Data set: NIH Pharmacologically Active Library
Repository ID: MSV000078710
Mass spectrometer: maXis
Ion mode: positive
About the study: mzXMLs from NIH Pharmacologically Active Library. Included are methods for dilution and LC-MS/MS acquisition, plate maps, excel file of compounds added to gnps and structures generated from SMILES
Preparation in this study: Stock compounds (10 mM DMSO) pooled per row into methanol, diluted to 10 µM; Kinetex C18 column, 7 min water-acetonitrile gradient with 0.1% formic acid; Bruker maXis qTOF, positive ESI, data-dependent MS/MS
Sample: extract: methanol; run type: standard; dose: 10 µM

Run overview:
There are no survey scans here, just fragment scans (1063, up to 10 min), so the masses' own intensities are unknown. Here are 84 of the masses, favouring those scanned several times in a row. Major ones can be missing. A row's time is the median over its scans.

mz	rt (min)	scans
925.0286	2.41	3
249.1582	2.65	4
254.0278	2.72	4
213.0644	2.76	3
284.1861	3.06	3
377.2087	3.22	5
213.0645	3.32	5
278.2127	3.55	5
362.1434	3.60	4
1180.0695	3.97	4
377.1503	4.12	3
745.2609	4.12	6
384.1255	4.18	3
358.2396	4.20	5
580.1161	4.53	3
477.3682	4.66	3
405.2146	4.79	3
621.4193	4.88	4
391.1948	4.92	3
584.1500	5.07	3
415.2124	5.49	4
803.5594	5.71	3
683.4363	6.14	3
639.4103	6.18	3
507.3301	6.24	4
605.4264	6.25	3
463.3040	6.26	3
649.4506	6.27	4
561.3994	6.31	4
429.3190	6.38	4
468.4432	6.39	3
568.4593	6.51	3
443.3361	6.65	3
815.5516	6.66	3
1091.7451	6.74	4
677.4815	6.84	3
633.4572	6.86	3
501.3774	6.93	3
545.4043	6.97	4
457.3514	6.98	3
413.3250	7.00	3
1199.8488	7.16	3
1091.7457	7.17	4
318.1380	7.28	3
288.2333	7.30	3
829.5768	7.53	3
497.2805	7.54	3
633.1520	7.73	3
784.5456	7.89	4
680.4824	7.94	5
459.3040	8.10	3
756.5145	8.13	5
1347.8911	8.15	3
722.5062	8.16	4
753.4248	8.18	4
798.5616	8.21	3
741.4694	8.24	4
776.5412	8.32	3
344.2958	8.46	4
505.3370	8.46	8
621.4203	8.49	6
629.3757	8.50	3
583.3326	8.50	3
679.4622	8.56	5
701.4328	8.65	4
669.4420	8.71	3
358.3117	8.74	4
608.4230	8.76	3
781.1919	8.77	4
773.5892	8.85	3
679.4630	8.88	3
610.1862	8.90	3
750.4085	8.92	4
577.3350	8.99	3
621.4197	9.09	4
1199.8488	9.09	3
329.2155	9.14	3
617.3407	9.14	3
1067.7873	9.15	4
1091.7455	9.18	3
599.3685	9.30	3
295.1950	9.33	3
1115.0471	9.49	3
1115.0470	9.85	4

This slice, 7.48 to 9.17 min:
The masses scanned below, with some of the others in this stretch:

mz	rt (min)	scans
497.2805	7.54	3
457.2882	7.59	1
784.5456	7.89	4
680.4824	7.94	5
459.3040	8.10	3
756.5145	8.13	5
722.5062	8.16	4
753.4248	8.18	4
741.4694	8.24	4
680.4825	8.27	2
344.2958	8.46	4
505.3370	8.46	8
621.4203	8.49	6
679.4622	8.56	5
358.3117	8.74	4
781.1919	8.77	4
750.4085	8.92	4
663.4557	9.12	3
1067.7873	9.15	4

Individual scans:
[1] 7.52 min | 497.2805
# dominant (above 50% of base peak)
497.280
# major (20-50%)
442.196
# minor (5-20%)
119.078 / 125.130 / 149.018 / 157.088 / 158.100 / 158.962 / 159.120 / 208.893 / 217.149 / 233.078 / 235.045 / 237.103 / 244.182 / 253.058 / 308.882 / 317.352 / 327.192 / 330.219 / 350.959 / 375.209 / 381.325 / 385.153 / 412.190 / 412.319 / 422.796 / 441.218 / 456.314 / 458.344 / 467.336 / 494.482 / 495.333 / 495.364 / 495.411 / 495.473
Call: Tentative composition C28H43NaO4P+. This ion alone may not settle the call. Some main peaks are unassigned, so the spectrum may be mixed.

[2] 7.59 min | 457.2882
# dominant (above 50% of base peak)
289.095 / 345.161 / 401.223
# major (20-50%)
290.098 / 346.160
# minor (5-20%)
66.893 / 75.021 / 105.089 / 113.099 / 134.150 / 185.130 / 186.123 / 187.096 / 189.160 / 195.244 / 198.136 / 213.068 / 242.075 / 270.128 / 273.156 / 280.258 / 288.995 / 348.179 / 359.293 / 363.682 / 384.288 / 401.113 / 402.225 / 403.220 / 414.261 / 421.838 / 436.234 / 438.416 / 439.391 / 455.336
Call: Composition C28H42O3P+; not identified further. This ion alone may not settle the call.
Assigned peaks:
- 185.130 C14H17+
- 289.095 C16H18O3P+
- 345.161 C20H26O3P+
- 401.223 C24H34O3P+ loss of C4H8

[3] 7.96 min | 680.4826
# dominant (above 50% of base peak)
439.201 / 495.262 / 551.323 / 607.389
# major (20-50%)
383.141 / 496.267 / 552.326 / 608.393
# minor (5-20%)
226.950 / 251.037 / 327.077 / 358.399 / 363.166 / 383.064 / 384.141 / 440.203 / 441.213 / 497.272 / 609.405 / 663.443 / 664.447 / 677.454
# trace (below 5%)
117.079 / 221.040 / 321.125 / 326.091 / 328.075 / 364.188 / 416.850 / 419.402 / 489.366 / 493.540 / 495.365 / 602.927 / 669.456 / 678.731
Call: Composition C42H67NO4P+; not identified further. Class: Organic phosphoric acids and derivatives.
Assigned peaks:
- 383.141 C22H24O4P+
- 439.201 C26H32O4P+
- 441.213 C26H34O4P+
- 495.262 C30H40O4P+
- 551.323 C34H48O4P+
- 607.389 C38H56O4P+ loss of C4H11N
- 609.405 C38H58O4P+ loss of C4H9N

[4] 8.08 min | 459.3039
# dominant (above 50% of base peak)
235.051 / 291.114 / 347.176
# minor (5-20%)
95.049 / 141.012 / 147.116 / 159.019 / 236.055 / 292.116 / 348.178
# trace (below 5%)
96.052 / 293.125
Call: Likely formula C28H43O3P ([M+H]+, ion C28H44O3P+). Class: Benzene and substituted derivatives.
Assigned peaks:
- 147.116 C11H15+
- 159.019 C6H8O3P+
- 291.114 C16H20O3P+
- 347.176 C20H28O3P+
Structure candidates for C28H43O3P [M+H]+, most likely first:
- bis(2,4-ditert-butylphenyl) hydrogen phosphite, CC(C)(C)c1ccc(OP(O)Oc2ccc(C(C)(C)C)cc2C(C)(C)C)c(C(C)(C)C)c1 (0.49)
- bis(3,5-ditert-butylphenyl) hydrogen phosphite, CC(C)(C)c1cc(OP(O)Oc2cc(C(C)(C)C)cc(C(C)(C)C)c2)cc(C(C)(C)C)c1 (0.03)
- bis(3,4-ditert-butylphenyl) hydrogen phosphite, CC(C)(C)c1ccc(OP(O)Oc2ccc(C(C)(C)C)c(C(C)(C)C)c2)cc1C(C)(C)C (0.03)
- other (0.45)

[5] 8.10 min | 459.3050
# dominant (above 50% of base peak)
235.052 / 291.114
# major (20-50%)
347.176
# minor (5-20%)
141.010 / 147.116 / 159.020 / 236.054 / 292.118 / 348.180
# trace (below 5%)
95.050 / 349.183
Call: Likely formula C28H43O3P ([M+H]+, ion C28H44O3P+). Class: Benzene and substituted derivatives.
Assigned peaks:
- 147.116 C11H15+
- 159.020 C6H8O3P+
- 291.114 C16H20O3P+
- 347.176 C20H28O3P+
Structure candidates for C28H43O3P [M+H]+, most likely first:
- bis(2,4-ditert-butylphenyl) hydrogen phosphite, CC(C)(C)c1ccc(OP(O)Oc2ccc(C(C)(C)C)cc2C(C)(C)C)c(C(C)(C)C)c1 (0.49)
- bis(3,5-ditert-butylphenyl) hydrogen phosphite, CC(C)(C)c1cc(OP(O)Oc2cc(C(C)(C)C)cc(C(C)(C)C)c2)cc(C(C)(C)C)c1 (0.03)
- bis(3,4-ditert-butylphenyl) hydrogen phosphite, CC(C)(C)c1ccc(OP(O)Oc2ccc(C(C)(C)C)c(C(C)(C)C)c2)cc1C(C)(C)C (0.03)
- other (0.45)

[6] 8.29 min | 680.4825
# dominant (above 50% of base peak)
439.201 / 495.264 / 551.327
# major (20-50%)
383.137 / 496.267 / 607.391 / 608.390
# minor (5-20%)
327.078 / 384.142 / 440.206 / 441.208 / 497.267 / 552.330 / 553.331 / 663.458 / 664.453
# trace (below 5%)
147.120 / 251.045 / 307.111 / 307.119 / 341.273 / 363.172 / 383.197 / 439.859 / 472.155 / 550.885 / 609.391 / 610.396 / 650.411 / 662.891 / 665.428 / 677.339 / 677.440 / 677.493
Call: Composition C42H67NO4P+; not identified further. Class: Organic phosphoric acids and derivatives.
Assigned peaks:
- 383.137 C22H24O4P+
- 439.201 C26H32O4P+
- 495.264 C30H40O4P+
- 551.327 C34H48O4P+
- 607.391 C38H56O4P+ loss of C4H11N
- 608.390 C37H55NO4P+ loss of C5H12
- 663.458 C42H64O4P+ loss of NH3
- 664.453 C41H63NO4P+ loss of CH4

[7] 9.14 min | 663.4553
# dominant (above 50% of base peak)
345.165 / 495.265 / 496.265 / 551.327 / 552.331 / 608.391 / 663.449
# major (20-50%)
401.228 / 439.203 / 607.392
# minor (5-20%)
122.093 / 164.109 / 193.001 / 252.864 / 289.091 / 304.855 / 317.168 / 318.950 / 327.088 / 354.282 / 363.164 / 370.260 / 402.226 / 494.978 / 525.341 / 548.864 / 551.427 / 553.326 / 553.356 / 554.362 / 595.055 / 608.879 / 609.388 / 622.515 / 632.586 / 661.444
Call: Composition C42H64O4P+; not identified further.
Assigned peaks:
- 345.165 C27H21+
- 439.203 C26H32O4P+
- 495.265 C30H40O4P+
- 551.327 C34H48O4P+
- 607.392 C38H56O4P+ loss of C4H8
Structure candidates for C42H63O4P [M+H]+, most likely first:
- Tris(2,4-di-tert-butylphenyl)phosphate, CC(C)(C)c1ccc(OP(=O)(Oc2ccc(C(C)(C)C)cc2C(C)(C)C)Oc2ccc(C(C)(C)C)cc2C(C)(C)C)c(C(C)(C)C)c1 (0.43)
- tris(2,6-ditert-butylphenyl) phosphate, CC(C)(C)c1cccc(C(C)(C)C)c1OP(=O)(Oc1c(C(C)(C)C)cccc1C(C)(C)C)Oc1c(C(C)(C)C)cccc1C(C)(C)C (0.09)
- other (0.48)

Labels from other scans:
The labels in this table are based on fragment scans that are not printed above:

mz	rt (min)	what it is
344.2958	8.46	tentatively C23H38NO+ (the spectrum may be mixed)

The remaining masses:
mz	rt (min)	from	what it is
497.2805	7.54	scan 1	tentatively C28H43NaO4P+ (the spectrum may be mixed)
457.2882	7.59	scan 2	probably C28H42O3P+
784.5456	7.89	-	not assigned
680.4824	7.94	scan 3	C42H67NO4P+
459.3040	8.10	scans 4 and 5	probably C28H43O3P [M+H]+
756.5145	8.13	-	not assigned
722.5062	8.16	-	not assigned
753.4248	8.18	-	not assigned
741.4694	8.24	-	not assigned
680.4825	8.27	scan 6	C42H67NO4P+
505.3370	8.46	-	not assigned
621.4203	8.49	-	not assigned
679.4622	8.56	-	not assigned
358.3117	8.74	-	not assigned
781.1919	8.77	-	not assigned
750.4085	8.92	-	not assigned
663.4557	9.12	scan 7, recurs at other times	C42H64O4P+ (perhaps background, or a peak's tail)
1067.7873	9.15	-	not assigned